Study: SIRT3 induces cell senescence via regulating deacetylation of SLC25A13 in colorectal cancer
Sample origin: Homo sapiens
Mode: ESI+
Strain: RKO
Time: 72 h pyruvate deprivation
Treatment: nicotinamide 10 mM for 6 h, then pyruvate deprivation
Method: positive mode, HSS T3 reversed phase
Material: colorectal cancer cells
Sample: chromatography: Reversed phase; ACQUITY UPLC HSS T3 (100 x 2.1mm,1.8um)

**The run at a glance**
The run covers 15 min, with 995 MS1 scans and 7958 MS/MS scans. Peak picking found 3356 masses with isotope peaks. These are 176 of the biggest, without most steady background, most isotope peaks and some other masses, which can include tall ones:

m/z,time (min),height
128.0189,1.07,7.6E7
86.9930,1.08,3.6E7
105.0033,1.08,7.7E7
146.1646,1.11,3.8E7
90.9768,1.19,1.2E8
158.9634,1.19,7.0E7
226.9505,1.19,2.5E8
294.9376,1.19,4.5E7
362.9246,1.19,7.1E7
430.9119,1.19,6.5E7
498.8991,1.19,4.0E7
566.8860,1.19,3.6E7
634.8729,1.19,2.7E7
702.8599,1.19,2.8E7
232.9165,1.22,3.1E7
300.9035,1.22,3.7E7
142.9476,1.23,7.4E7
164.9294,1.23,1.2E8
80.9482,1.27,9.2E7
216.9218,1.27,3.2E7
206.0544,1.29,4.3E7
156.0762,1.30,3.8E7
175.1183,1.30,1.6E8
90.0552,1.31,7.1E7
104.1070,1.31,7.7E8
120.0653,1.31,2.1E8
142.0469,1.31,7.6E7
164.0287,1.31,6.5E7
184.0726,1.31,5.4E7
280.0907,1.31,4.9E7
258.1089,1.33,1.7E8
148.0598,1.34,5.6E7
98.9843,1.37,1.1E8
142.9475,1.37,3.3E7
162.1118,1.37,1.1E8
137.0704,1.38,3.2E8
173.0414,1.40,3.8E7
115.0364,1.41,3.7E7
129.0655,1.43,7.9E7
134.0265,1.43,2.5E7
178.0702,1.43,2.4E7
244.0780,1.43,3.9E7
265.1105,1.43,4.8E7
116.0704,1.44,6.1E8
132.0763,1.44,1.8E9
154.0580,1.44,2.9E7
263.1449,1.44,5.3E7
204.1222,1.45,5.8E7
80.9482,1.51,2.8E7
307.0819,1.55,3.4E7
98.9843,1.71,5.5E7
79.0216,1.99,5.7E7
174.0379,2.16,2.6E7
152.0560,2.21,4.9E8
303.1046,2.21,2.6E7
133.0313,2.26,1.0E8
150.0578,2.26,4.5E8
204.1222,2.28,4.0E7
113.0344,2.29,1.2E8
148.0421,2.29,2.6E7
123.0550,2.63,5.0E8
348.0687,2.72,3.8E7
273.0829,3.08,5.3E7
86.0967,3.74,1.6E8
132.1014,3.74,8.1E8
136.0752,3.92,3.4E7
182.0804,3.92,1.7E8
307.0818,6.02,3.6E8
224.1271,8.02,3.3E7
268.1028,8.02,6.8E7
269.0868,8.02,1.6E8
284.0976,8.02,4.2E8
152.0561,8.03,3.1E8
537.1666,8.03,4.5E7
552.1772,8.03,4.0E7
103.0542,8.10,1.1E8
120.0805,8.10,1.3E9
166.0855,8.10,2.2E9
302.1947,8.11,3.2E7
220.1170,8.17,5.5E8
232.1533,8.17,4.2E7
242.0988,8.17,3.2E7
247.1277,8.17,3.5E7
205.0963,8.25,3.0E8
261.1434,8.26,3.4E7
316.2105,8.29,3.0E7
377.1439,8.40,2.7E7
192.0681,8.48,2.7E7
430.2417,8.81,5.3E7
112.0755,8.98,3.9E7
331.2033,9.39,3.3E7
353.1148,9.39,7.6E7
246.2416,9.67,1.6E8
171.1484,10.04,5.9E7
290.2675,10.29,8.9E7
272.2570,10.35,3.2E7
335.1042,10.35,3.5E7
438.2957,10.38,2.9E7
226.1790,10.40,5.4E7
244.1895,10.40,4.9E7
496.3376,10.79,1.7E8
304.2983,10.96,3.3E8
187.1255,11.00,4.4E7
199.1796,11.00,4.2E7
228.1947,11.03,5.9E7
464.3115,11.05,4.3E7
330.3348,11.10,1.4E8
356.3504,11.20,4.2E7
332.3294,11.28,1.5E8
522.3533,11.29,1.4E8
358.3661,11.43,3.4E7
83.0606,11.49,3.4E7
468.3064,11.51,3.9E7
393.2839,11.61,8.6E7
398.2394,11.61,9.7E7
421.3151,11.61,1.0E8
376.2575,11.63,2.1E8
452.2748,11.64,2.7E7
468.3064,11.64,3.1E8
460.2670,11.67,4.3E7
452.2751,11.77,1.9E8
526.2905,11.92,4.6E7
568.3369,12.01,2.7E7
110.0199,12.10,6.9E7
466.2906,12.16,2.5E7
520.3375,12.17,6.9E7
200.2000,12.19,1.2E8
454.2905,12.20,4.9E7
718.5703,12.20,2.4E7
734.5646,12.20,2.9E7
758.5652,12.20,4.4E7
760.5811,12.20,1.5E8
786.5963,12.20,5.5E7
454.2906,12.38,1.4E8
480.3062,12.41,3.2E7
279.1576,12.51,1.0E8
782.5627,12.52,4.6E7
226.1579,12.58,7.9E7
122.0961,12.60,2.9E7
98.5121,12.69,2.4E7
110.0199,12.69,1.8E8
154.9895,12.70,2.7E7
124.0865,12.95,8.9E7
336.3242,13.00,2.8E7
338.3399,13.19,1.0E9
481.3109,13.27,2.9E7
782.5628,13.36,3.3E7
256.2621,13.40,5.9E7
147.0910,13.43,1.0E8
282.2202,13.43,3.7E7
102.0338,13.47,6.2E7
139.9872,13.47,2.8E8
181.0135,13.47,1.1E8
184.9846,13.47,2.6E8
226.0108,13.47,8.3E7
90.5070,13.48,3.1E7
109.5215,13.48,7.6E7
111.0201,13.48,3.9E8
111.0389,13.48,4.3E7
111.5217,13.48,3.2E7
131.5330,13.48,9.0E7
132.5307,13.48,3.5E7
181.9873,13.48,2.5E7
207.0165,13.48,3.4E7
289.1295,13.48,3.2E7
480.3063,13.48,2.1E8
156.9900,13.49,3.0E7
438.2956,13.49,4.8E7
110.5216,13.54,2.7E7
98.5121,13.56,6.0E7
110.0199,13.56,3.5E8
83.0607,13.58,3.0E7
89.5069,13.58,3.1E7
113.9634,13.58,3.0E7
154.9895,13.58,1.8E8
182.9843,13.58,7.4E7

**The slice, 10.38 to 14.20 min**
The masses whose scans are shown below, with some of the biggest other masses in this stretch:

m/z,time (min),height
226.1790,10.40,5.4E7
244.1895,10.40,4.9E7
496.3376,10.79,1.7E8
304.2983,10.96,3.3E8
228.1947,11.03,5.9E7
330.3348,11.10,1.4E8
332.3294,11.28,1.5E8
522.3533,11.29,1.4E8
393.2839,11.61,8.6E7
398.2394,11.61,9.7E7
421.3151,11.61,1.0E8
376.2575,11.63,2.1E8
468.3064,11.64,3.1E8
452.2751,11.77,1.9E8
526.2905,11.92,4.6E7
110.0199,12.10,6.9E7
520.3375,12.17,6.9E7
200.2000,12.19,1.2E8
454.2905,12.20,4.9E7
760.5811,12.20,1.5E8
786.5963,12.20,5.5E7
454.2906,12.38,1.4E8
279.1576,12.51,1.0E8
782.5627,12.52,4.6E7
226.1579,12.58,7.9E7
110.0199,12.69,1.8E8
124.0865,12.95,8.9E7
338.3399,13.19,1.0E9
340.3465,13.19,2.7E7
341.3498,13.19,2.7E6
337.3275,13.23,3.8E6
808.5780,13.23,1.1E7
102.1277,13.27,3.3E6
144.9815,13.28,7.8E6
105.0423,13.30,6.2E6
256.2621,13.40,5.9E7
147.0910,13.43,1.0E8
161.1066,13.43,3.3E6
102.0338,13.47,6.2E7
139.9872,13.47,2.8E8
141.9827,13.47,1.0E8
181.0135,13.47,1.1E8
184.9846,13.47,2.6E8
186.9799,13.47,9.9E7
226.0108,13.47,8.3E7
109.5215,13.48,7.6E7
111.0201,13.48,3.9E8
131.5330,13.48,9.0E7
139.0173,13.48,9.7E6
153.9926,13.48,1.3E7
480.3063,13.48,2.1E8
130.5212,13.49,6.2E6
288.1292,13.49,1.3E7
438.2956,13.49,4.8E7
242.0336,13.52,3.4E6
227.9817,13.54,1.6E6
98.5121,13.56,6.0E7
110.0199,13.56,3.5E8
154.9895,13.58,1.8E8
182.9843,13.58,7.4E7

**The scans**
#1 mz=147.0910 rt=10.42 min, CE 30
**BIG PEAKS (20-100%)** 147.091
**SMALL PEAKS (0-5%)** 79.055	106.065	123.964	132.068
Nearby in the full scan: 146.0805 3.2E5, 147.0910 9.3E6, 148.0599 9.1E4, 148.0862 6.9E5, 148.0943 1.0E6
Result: The ion is C9H11N2+. Confidence 1.00.
Peak assignments:
- 79.055: C6H7+ (C3H4N2 lost)
- 106.065: C7H8N+ (C2H3N lost)
- 132.068: C8H8N2+•
- 147.091: C9H11N2+ (precursor)

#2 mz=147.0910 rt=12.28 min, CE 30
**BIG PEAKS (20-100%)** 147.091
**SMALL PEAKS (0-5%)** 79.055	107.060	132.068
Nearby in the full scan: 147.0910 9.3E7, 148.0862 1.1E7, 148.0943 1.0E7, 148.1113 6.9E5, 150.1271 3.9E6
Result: C9H11N2+; most likely C9H10N2 as [M+H]+. No structure assigned. Confidence 0.84.
Ranked candidates for C9H10N2 [M+H]+:
- Dimethylbenzimidazole, Cc1cc2nc[nH]c2cc1C (0.38)
- 9-methyl-6H-pyrido[1,2-a]pyrimidine, CC1=C2N=CC=CN2CC=C1 (0.06)
- 2,6-dimethyl-1H-benzimidazole, Cc1ccc2nc(C)[nH]c2c1 (0.05)
- other (0.51)
Peak assignments:
- 79.055: C6H7+ (C3H4N2 lost)
- 107.060: C6H7N2+ (C3H4 lost)
- 132.068: C8H8N2+•
- 147.091: C9H11N2+ (precursor)

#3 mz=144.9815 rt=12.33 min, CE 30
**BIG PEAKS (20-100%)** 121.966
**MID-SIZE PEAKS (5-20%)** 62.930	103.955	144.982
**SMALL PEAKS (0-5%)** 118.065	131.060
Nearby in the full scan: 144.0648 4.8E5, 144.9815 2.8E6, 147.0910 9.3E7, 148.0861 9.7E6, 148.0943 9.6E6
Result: Reads as inorganic or metal-containing ion. Confidence 0.80.

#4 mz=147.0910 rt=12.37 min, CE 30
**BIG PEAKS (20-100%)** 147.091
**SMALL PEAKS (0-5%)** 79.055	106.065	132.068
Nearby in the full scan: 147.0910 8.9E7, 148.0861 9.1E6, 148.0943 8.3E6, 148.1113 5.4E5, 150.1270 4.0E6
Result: The ion is C9H11N2+. Confidence 1.00.
Peak assignments:
- 79.055: C6H7+ (C3H4N2 lost)
- 106.065: C7H8N+ (C2H3N lost)
- 132.068: C8H8N2+•
- 147.091: C9H11N2+ (precursor)

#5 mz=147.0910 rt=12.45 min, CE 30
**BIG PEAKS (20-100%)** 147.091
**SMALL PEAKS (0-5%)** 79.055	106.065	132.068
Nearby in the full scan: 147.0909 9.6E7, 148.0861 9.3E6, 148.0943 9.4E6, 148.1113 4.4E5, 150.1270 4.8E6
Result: The ion is C9H11N2+. Confidence 1.00.
Peak assignments:
- 79.055: C6H7+ (C3H4N2 lost)
- 106.065: C7H8N+ (C2H3N lost)
- 132.068: C8H8N2+•
- 147.091: C9H11N2+ (precursor)

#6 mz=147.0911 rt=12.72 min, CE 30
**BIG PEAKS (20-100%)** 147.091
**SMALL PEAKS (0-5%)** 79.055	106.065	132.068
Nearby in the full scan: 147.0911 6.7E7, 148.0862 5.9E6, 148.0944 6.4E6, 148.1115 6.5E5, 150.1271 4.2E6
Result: The ion is C9H11N2+. Confidence 1.00.
Peak assignments:
- 79.055: C6H7+ (C3H4N2 lost)
- 106.065: C7H8N+ (C2H3N lost)
- 132.068: C8H8N2+•
- 147.091: C9H11N2+ (precursor)

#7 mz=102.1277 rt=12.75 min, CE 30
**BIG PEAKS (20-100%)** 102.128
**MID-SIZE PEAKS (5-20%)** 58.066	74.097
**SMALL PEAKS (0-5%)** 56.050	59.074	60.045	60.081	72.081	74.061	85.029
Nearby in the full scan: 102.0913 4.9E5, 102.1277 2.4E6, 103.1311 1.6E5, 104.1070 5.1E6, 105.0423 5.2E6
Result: Likely Triethylamine, CCN(CC)CC (C6H15N, [M+H]+). Confidence 0.75. Class: Organonitrogen compounds.
Ranked candidates for C6H15N [M+H]+:
- Triethylamine, CCN(CC)CC (0.75)
- other (0.25)
Peak assignments:
- 58.066: C3H8N+ (C3H8 lost)
- 60.081: C3H10N+ (C3H6 lost)
- 72.081: C4H10N+ (C2H6 lost)
- 74.097: C4H12N+ (C2H4 lost)
- 102.128: C6H16N+ (precursor)

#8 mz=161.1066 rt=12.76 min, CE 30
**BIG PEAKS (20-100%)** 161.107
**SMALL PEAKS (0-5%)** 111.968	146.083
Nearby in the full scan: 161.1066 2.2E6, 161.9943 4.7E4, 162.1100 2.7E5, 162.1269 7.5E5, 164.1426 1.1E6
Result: C10H13N2+; most likely C10H12N2 as [M+H]+. No structure assigned. Confidence 0.84.
Peak assignments:
- 146.083: C9H10N2+•
- 161.107: C10H13N2+ (precursor)

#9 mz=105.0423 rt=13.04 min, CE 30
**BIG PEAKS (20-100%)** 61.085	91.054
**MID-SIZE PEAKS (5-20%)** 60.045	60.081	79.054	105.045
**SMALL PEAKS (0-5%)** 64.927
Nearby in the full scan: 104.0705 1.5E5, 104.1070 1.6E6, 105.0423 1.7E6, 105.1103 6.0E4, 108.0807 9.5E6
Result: By mass alone: 60.045 C2H6NO+.

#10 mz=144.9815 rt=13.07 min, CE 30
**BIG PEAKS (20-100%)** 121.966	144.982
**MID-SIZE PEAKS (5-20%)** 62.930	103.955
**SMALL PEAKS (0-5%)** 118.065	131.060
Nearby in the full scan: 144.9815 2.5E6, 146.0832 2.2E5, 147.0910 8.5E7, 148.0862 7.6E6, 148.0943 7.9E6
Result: Reads as inorganic or metal-containing ion. Confidence 0.80.

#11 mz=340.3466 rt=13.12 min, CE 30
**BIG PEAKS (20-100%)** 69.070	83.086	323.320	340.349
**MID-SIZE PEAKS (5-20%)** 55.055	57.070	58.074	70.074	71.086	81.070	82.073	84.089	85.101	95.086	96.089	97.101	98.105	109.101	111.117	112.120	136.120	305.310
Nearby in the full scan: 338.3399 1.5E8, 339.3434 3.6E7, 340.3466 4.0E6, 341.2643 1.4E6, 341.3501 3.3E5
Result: Tentative composition C22H44NO+. What was isolated is the M+2 isotope of that ion. Confidence 0.79.

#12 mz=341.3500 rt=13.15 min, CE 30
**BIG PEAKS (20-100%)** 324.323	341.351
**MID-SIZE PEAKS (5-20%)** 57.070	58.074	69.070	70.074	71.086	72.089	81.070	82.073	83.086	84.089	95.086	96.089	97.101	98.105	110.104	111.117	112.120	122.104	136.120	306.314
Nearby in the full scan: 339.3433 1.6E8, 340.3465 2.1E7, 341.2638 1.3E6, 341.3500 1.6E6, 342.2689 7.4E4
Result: Losses from the precursor: H2O + NH3 to 306.314. By mass alone: 111.117 C8H15+, 97.101 C7H13+, 95.086 C7H11+, 83.086 C6H11+, 81.070 C6H9+, 71.086 C5H11+, 69.070 C5H9+.

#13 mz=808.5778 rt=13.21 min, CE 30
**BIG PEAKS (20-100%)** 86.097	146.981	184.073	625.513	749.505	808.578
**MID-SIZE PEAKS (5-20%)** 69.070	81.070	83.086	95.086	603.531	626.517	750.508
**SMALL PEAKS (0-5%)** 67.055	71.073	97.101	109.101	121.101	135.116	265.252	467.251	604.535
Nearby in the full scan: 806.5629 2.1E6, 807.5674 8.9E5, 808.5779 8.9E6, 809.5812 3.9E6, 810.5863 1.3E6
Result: C44H84NNaO8P+; most likely C44H84NO8P as [M+Na]+. No structure assigned. Confidence 0.70. Class: Glycerophospholipids.
Peak assignments:
- 67.055: C5H7+
- 69.070: C5H9+
- 81.070: C6H9+
- 83.086: C6H11+
- 86.097: C5H12N+
- 95.086: C7H11+
- 97.101: C7H13+
- 109.101: C8H13+
- 121.101: C9H13+
- 146.981: C2H5NaO4P+
- 603.531: C37H72NaO4+
- 808.578: C44H84NNaO8P+ (precursor)

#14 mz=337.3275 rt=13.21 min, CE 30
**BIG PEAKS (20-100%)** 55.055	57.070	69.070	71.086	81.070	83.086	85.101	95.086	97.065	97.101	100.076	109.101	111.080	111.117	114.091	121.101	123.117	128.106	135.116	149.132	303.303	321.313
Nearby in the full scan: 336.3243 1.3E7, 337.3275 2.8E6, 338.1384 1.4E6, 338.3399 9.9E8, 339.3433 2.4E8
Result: Tentative composition C22H42NO+. What was isolated is the M+1 isotope of that ion. Confidence 0.87.

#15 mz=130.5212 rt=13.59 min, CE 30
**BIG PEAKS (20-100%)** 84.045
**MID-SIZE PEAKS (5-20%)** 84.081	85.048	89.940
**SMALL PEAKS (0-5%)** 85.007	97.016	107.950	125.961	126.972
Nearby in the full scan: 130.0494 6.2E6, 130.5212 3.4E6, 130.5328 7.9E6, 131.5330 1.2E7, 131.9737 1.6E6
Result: Unknown. The spectrum may be mixed.

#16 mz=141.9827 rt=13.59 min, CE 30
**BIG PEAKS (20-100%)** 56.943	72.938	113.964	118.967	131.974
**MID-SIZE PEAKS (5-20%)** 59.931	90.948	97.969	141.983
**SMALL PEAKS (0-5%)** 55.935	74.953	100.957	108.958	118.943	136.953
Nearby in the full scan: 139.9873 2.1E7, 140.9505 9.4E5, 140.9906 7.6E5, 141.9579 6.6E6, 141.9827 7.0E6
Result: Reads as inorganic or metal-containing ion. Confidence 0.80. The spectrum may be mixed.

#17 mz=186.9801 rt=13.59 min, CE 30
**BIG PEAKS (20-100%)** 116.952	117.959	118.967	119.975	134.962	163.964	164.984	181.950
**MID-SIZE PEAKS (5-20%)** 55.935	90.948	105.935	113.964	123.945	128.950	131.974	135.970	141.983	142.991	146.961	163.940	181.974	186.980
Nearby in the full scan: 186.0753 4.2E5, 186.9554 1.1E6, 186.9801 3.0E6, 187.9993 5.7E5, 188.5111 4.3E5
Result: Reads as inorganic or metal-containing ion. Confidence 0.80.

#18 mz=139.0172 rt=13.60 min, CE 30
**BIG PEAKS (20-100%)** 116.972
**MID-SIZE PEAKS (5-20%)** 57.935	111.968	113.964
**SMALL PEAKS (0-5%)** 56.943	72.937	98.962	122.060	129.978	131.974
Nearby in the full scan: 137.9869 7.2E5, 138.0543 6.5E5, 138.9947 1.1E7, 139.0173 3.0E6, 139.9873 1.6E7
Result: Reads as inorganic or metal-containing ion. Confidence 0.80. The spectrum may be mixed.

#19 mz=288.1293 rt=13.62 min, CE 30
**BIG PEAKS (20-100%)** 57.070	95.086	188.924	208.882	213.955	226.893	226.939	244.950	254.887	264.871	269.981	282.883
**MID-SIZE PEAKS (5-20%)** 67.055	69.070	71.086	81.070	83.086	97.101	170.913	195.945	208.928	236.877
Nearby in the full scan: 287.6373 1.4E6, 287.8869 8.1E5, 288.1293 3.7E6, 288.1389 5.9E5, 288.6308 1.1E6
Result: By mass alone: 83.086 C6H11+, 81.070 C6H9+, 71.086 C5H11+, 69.070 C5H9+, 67.055 C5H7+, 57.070 C4H9+. The spectrum may be mixed.

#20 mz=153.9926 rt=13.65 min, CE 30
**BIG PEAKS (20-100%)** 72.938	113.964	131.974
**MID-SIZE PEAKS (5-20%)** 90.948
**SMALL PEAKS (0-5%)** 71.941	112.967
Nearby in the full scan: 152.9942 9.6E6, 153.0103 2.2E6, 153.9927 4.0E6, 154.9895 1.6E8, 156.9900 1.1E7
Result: Reads as inorganic or metal-containing ion. Confidence 0.80.

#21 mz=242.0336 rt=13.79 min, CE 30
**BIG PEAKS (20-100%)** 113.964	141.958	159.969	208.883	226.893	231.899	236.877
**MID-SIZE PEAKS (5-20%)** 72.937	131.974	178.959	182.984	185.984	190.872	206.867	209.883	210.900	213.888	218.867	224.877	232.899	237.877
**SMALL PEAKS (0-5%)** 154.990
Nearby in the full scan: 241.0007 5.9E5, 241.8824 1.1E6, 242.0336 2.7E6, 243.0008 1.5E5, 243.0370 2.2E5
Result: Reads as inorganic or metal-containing ion. Confidence 0.80.

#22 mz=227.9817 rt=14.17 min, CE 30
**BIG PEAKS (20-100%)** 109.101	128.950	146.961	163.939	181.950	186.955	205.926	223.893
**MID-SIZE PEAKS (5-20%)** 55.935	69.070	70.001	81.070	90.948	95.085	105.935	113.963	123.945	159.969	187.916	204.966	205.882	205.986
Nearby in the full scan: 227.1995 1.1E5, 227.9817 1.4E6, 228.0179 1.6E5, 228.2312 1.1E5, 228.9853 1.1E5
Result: Reads as inorganic or metal-containing ion. Confidence 0.80.

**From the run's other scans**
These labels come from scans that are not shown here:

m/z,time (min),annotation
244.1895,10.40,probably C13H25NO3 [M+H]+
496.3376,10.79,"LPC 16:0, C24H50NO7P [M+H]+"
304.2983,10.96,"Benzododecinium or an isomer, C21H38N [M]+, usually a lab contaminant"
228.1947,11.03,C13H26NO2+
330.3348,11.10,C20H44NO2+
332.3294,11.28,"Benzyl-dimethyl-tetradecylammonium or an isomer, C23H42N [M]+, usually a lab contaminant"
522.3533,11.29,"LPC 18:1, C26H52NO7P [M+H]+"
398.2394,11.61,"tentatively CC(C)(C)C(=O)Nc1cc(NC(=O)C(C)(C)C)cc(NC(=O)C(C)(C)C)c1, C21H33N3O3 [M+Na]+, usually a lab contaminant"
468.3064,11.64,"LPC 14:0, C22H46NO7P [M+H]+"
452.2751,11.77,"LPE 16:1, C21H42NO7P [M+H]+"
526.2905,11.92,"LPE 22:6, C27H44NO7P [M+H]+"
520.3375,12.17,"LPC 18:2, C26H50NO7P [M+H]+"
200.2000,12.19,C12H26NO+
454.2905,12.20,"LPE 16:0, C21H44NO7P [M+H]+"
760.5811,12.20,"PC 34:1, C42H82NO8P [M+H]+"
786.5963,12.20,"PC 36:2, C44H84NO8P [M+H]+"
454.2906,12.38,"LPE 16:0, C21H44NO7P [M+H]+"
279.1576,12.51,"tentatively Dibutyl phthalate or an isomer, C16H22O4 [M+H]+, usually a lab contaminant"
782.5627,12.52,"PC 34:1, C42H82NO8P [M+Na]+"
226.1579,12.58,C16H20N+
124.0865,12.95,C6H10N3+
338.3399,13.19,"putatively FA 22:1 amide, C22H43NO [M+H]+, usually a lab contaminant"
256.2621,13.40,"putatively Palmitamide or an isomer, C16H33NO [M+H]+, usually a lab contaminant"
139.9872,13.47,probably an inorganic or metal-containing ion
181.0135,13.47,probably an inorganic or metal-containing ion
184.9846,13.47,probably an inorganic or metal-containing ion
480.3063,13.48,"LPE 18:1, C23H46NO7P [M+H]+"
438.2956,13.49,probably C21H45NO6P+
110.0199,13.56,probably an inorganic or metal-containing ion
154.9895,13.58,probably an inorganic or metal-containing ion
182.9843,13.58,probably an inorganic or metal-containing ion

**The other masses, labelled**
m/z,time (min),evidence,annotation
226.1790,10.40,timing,probably [M+H-H2O]+ of the molecule that gives 244.1895 (C13H25NO3)
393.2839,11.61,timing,"probably [M+NH4]+ of the molecule that gives 398.2394 (C21H33N3O3), usually a lab contaminant"
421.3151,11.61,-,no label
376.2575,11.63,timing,"probably [M+H]+ of the molecule that gives 398.2394 (C21H33N3O3), usually a lab contaminant"
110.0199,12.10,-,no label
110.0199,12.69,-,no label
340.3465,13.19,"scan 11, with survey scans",probably an isotope peak of 338.3399
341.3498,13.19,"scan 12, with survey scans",probably an isotope peak of 338.3399
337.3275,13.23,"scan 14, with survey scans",probably an isotope peak of 336.3243
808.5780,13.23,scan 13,probably C44H84NO8P [M+Na]+
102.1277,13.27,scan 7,"likely Triethylamine, C6H15N [M+H]+, usually a lab contaminant"
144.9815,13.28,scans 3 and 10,probably an inorganic or metal-containing ion
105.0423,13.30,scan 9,no label
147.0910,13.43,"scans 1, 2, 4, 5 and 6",probably C9H10N2 [M+H]+
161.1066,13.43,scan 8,probably C10H12N2 [M+H]+
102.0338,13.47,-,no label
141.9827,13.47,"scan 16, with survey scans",probably an isotope peak of 139.9872
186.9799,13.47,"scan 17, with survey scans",probably an isotope peak of 184.9846
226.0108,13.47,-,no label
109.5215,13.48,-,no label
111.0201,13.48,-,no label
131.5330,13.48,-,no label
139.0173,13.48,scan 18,probably an inorganic or metal-containing ion
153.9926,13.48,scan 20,probably an inorganic or metal-containing ion
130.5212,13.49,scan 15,no label
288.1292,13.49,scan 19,no label
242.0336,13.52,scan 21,probably an inorganic or metal-containing ion
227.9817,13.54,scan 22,probably an inorganic or metal-containing ion
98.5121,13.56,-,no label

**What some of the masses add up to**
- At 10.40 min, 2 masses probably come from one molecule, C13H25NO3: 244.1895 [M+H]+ and 226.1790 [M+H-H2O]+.
- At 11.61 min, 3 masses probably come from one molecule, tentatively CC(C)(C)C(=O)Nc1cc(NC(=O)C(C)(C)C)cc(NC(=O)C(C)(C)C)c1 (C21H33N3O3), usually a lab contaminant: 398.2394 [M+Na]+, 376.2575 [M+H]+ and 393.2839 [M+NH4]+.